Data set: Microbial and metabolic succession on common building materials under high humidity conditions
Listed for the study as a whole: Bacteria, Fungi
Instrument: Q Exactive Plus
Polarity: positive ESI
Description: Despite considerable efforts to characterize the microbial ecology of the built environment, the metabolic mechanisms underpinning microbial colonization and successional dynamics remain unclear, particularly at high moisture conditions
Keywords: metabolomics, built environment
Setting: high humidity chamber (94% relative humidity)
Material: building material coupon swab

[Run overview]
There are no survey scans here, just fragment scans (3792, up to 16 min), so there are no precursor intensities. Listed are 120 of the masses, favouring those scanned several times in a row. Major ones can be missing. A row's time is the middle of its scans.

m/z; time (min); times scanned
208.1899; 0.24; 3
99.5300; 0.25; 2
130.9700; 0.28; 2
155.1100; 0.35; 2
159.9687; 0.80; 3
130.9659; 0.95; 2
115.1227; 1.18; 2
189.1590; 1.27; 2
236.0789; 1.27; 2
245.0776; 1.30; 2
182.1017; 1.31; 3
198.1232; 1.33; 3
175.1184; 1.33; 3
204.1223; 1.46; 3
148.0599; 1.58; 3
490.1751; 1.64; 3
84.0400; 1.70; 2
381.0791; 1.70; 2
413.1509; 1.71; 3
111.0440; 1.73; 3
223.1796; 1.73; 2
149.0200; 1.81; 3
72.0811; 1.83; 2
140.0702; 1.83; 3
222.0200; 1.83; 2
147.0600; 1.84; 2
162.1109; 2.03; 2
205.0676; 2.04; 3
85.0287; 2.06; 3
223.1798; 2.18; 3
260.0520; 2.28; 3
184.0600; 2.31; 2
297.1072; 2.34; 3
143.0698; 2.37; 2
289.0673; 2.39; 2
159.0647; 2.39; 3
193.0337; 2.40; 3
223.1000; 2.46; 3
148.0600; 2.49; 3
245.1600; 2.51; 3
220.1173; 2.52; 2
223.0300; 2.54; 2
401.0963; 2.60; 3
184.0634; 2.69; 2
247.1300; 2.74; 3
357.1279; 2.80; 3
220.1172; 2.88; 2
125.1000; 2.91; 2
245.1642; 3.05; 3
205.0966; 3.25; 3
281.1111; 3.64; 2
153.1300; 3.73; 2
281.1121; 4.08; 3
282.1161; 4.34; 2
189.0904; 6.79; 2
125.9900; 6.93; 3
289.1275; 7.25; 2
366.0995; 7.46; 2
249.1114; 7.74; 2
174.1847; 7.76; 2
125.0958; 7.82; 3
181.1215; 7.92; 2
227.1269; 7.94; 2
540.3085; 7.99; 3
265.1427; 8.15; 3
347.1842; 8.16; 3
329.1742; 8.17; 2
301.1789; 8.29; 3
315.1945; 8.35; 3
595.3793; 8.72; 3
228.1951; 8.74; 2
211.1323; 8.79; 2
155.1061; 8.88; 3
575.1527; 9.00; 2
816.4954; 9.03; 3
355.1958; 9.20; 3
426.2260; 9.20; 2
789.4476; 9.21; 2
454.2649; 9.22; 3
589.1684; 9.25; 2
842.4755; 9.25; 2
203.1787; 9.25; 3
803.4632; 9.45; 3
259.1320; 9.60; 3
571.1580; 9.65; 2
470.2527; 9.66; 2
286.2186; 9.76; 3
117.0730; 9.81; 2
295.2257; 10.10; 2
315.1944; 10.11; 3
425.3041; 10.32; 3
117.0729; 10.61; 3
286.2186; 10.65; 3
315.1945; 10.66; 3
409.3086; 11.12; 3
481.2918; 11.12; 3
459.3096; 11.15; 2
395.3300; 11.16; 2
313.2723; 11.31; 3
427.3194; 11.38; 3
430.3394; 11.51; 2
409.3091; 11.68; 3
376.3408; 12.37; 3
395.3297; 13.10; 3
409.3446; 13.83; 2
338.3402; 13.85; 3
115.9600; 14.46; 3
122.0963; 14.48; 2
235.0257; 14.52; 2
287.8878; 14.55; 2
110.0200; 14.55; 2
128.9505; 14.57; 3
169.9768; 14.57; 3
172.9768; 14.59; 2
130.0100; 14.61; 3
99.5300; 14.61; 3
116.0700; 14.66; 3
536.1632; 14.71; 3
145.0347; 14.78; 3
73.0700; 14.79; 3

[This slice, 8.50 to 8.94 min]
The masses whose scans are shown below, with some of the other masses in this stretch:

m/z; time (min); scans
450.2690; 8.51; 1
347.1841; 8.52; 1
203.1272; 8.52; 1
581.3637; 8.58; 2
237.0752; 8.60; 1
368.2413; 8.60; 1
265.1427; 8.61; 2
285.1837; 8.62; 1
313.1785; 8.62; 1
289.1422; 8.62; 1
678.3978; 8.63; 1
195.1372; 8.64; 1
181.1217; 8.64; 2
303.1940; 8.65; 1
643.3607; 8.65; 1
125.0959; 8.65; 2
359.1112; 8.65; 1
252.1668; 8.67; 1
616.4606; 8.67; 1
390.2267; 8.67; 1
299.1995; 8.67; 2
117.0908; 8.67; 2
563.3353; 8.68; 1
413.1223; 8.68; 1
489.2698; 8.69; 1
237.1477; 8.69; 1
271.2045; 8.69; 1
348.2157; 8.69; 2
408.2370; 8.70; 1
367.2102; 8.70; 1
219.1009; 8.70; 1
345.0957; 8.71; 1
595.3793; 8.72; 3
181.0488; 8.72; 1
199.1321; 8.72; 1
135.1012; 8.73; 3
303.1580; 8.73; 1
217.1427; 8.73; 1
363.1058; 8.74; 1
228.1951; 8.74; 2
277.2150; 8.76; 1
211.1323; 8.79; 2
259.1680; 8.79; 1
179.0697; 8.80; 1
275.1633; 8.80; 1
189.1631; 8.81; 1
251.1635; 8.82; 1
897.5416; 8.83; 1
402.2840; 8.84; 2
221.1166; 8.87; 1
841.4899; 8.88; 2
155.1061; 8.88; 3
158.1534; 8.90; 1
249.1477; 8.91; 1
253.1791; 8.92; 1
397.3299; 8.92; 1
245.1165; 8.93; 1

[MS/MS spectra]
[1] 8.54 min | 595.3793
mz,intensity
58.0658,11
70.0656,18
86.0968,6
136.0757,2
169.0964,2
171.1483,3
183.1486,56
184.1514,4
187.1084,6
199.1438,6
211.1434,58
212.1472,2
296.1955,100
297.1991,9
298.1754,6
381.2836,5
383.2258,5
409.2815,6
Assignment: Likely formula C29H50N6O7 ([M+H]+, ion C29H51N6O7+).

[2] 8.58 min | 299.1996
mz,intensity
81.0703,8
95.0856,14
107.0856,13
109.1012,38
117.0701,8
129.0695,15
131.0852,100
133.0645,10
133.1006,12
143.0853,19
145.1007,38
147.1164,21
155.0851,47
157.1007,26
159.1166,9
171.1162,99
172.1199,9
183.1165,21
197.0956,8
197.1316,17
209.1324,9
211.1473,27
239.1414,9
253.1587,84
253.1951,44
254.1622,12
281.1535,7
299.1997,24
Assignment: Ion formula C20H27O2+; adduct and structure open.

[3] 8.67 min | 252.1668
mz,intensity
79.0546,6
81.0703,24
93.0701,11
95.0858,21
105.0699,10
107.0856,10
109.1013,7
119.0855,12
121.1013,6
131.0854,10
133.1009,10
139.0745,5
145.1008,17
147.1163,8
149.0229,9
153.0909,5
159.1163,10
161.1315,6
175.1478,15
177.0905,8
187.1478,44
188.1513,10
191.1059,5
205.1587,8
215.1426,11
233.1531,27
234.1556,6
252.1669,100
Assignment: Tentative composition C15H23O3+. The selected precursor is its M+1 isotope peak.

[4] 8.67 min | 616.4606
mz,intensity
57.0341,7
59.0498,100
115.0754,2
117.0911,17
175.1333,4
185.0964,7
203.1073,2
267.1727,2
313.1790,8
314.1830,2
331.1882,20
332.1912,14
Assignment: [M+NH4]+ of C30H62O11, probably PPG (10), CC(O)COC(C)COC(C)COC(C)COC(C)COC(C)COC(C)COC(C)COC(C)COC(C)CO. Class: Organooxygen compounds.
Chance of each structure for C30H62O11 [M+NH4]+: PPG (10), CC(O)COC(C)COC(C)COC(C)COC(C)COC(C)COC(C)COC(C)COC(C)COC(C)CO (0.86); none of these (0.14)

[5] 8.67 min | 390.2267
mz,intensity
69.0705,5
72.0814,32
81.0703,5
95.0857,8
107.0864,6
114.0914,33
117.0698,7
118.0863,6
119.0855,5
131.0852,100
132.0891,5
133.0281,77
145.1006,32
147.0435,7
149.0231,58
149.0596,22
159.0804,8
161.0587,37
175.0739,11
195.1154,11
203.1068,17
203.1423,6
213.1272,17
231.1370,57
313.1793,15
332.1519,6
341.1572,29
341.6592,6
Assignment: Ion formula C22H32NO5+; adduct and structure open. Class: Naphthofurans.

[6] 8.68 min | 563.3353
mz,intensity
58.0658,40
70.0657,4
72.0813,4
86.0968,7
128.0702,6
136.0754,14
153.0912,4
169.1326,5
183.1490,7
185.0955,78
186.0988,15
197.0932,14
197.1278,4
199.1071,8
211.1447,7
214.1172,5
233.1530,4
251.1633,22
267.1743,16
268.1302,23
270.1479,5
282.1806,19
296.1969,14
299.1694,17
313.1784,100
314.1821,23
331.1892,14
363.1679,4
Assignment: Small ions: 136.0754 C8H10NO+, 128.0702 C6H10NO2+, 86.0968 C5H12N+, 58.0658 C3H8N+. No formula scored well. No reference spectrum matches.

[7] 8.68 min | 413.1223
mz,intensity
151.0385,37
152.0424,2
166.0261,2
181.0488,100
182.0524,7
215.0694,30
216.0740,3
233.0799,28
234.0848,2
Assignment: Likely formula C22H20O8 ([M+H]+, ion C22H21O8+).

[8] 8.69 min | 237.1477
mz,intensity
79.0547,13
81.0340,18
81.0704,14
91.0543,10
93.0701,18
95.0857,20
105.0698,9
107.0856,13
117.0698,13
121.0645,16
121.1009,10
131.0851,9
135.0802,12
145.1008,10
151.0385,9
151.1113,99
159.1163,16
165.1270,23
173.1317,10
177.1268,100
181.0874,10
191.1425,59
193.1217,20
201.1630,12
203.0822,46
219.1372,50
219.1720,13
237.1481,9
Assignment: Ion formula C14H21O3+; adduct and structure open.

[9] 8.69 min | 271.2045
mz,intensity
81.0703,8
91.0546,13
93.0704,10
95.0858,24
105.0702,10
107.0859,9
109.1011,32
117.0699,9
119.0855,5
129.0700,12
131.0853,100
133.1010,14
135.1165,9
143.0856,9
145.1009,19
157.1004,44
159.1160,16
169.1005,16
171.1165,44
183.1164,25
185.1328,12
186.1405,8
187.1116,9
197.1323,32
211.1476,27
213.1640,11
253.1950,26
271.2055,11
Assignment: Ion formula C19H27O+; adduct and structure open. Class: Prenol lipids.

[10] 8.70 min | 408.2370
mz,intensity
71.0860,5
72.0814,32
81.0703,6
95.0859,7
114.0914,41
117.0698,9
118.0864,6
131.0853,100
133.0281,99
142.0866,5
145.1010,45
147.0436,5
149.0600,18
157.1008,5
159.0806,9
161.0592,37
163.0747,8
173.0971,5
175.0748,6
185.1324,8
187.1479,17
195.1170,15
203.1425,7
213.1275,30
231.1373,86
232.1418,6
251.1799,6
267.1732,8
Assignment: Likely formula C22H33NO6 ([M+H]+, ion C22H34NO6+). Class: Naphthofurans.
Chance of each structure for C22H33NO6 [M+H]+: Berkedrimane B, CC(=O)NC(C(=O)OC1CCC(C)(C)C2CC=C3C(=O)OCC3(O)C12C)C(C)C (0.46); Minioluteumide D, CC(=O)NC(C(=O)OC1CCC(C)(C)C2CC(O)C3=C(COC3=O)C12C)C(C)C (0.08); none of these (0.46)

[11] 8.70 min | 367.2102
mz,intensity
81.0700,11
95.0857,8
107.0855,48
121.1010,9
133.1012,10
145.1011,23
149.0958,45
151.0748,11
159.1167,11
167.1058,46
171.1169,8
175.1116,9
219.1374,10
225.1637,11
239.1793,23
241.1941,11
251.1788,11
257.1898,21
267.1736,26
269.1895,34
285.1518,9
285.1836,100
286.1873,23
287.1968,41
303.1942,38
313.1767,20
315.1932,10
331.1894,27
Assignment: Precursor loses 2 H2O to 331.1894, CH2O2 + H2O to 303.1942. Likely formula C20H30O6 ([M+H]+, ion C20H31O6+).

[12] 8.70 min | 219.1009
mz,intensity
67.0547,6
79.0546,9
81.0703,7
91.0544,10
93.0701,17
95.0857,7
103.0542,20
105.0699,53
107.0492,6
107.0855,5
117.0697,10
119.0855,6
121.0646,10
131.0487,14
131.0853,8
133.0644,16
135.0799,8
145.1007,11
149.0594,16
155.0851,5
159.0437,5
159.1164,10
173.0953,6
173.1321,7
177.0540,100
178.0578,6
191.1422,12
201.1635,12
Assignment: Ion formula C13H15O3+; adduct and structure open.

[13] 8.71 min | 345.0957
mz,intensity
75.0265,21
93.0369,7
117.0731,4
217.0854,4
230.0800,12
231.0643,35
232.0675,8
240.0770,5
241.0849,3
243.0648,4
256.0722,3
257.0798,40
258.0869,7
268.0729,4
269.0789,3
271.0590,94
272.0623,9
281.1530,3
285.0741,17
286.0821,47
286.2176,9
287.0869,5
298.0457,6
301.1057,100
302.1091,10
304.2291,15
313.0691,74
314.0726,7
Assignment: Precursor loses CO2 to 301.1057. [M+H]+ of C18H16O7, probably Trypacidin, COC(=O)C1=CC(=O)C=C(OC)C12Oc1cc(C)cc(OC)c1C2=O.
Chance of each structure for C18H16O7 [M+H]+: Trypacidin, COC(=O)C1=CC(=O)C=C(OC)C12Oc1cc(C)cc(OC)c1C2=O (0.83); none of these (0.17)

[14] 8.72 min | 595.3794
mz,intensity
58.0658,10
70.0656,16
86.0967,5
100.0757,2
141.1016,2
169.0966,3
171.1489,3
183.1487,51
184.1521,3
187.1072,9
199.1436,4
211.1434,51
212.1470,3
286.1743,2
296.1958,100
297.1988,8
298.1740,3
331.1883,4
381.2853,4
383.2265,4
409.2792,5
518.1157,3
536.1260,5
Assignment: Likely formula C29H50N6O7 ([M+H]+, ion C29H51N6O7+).

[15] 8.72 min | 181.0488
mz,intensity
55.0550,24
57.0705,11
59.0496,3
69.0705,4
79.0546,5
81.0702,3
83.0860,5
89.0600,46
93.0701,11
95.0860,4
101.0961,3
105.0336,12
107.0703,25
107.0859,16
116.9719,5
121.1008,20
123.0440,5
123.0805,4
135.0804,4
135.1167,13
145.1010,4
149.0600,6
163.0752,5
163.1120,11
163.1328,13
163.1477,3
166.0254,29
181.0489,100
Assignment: Tentative composition C9H9O4+. This scan alone may not settle the call.

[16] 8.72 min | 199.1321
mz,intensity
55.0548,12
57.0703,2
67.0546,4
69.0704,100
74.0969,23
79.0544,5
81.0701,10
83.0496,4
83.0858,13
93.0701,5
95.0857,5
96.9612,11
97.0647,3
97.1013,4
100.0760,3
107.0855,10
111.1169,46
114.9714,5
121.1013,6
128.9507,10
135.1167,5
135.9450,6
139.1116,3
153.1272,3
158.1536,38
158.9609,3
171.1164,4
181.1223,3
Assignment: Ion formula C11H19O3+; adduct and structure open.

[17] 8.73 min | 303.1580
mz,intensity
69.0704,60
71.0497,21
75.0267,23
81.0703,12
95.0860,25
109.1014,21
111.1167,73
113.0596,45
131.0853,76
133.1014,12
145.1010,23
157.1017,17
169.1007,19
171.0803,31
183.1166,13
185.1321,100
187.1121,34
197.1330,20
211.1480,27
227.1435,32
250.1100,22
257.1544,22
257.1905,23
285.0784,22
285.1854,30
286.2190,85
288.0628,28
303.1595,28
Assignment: Precursor loses CH2O2 to 257.1544, C6H10O4 to 157.1017. Tentative composition C18H23O4+.

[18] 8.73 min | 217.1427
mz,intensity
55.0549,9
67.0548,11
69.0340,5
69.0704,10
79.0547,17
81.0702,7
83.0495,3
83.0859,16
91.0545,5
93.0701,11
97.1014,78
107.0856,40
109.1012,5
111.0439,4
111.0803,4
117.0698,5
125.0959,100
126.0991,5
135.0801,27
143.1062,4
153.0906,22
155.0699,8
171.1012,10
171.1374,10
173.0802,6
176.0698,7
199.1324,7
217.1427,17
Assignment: Precursor loses CH2O2 to 171.1374. Tentatively azelaic acid monoethyl ester, CCOC(=O)CCCCCCCC(=O)O (C11H20O4, [M+H]+).
Chance of each structure for C11H20O4 [M+H]+: azelaic acid monoethyl ester, CCOC(=O)CCCCCCCC(=O)O (0.54); Undecanedioic acid, O=C(O)CCCCCCCCCC(=O)O (0.03); none of these (0.43)

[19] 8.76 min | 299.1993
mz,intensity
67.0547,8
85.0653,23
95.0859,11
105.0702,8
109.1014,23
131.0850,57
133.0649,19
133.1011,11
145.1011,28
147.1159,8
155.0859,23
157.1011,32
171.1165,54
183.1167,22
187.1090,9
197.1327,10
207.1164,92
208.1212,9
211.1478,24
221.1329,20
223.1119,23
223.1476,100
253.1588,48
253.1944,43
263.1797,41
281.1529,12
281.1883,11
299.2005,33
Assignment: Ion formula C20H27O2+; adduct and structure open.

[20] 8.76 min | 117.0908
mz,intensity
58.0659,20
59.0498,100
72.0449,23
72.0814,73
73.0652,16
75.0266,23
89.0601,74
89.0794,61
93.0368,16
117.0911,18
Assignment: Precursor loses C2H4 to 89.0601. Tentative composition C6H13O2+.

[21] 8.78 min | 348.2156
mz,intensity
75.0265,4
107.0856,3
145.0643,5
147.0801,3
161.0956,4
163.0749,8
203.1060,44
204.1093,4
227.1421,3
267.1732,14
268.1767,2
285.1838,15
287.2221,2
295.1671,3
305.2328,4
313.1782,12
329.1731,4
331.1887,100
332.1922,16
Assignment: Likely formula C20H26O4 ([M+NH4]+, ion C20H30NO4+).

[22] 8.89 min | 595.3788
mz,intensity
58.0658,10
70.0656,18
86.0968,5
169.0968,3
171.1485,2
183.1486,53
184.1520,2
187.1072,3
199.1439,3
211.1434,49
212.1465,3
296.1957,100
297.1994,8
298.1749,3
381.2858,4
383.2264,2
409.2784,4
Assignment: Likely formula C29H50N6O7 ([M+H]+, ion C29H51N6O7+).

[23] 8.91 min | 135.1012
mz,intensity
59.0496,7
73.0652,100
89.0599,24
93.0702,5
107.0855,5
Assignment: Precursor loses C2H6O to 89.0599. [M+H]+ of C6H14O3, probably 2-(2-Ethoxyethoxy)ethanol, CCOCCOCCO. Class: Organooxygen compounds.
Chance of each structure for C6H14O3 [M+H]+: 2-(2-Ethoxyethoxy)ethanol, CCOCCOCCO (0.80); none of these (0.20)

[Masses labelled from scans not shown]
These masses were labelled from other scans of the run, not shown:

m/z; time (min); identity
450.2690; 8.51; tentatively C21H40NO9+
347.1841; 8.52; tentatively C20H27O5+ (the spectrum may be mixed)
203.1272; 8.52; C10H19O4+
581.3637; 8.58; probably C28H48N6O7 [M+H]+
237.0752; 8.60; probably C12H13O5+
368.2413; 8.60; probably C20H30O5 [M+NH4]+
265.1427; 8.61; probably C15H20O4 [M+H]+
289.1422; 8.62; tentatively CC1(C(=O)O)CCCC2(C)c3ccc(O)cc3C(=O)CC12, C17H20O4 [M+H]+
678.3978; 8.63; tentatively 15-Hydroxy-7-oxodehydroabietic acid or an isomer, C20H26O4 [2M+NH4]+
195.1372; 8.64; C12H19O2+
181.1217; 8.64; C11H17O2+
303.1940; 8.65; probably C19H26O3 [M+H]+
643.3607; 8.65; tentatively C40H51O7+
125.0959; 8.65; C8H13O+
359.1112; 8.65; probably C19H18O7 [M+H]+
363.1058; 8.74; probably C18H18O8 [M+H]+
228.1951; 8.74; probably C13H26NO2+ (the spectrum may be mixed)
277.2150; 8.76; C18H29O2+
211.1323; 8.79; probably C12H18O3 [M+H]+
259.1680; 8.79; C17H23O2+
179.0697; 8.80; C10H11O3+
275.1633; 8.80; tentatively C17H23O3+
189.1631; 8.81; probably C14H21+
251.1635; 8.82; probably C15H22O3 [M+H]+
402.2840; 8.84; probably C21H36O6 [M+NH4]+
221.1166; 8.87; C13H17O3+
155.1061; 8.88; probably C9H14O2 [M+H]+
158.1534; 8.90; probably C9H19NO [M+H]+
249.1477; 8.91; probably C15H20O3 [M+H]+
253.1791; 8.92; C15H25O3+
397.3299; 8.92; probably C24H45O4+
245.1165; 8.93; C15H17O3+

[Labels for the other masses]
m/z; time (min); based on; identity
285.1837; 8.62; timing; probably [M+H-H2O]+ of the molecule that gives 303.1940 (C19H26O3)
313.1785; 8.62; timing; probably [M+H-H2O]+ of the molecule that gives 678.3978 (tentatively 15-Hydroxy-7-oxodehydroabietic acid or an isomer)
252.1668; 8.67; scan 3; perhaps an isotope peak of C15H23O3+
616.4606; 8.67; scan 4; likely PPG (10), C30H62O11 [M+NH4]+, usually a lab contaminant
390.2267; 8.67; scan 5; C22H32NO5+
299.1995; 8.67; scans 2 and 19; C20H27O2+
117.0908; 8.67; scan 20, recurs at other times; tentatively C6H13O2+ (perhaps background, or a peak's tail)
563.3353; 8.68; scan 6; unlabelled
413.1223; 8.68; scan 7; probably C22H20O8 [M+H]+
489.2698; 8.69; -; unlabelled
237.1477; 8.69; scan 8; C14H21O3+
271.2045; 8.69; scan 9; C19H27O+
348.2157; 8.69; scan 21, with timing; probably [M+NH4]+ of the molecule that gives 678.3978 (tentatively 15-Hydroxy-7-oxodehydroabietic acid or an isomer)
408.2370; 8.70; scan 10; probably C22H33NO6 [M+H]+
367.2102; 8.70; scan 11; probably C20H30O6 [M+H]+
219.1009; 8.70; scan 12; C13H15O3+
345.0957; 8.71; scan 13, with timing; likely Trypacidin, C18H16O7 [M+H]+, though it may just be [M+H-H2O]+ of the molecule that gives 363.1058 (C18H18O8)
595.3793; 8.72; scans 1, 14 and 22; probably C29H50N6O7 [M+H]+
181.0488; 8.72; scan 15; tentatively C9H9O4+
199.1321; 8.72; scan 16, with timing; probably [M+H-H2O]+ of the molecule that gives 217.1427 (tentatively azelaic acid monoethyl ester)
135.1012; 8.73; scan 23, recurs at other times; likely 2-(2-Ethoxyethoxy)ethanol, C6H14O3 [M+H]+, usually a lab contaminant (perhaps background, or a peak's tail)
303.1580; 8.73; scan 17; tentatively C18H23O4+
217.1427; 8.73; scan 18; tentatively azelaic acid monoethyl ester, C11H20O4 [M+H]+
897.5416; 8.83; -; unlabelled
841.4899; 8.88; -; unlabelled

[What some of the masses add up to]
- At 8.63 min, 3 masses probably come from one molecule, tentatively 15-Hydroxy-7-oxodehydroabietic acid or an isomer (C20H26O4): 678.3978 [2M+NH4]+, 348.2157 [M+NH4]+ and 313.1785 [M+H-H2O]+.
- At 8.65 min, 2 masses probably come from one molecule, C19H26O3: 303.1940 [M+H]+ and 285.1837 [M+H-H2O]+.
- At 8.73 min, 2 masses probably come from one molecule, tentatively azelaic acid monoethyl ester (C11H20O4): 217.1427 [M+H]+ and 199.1321 [M+H-H2O]+.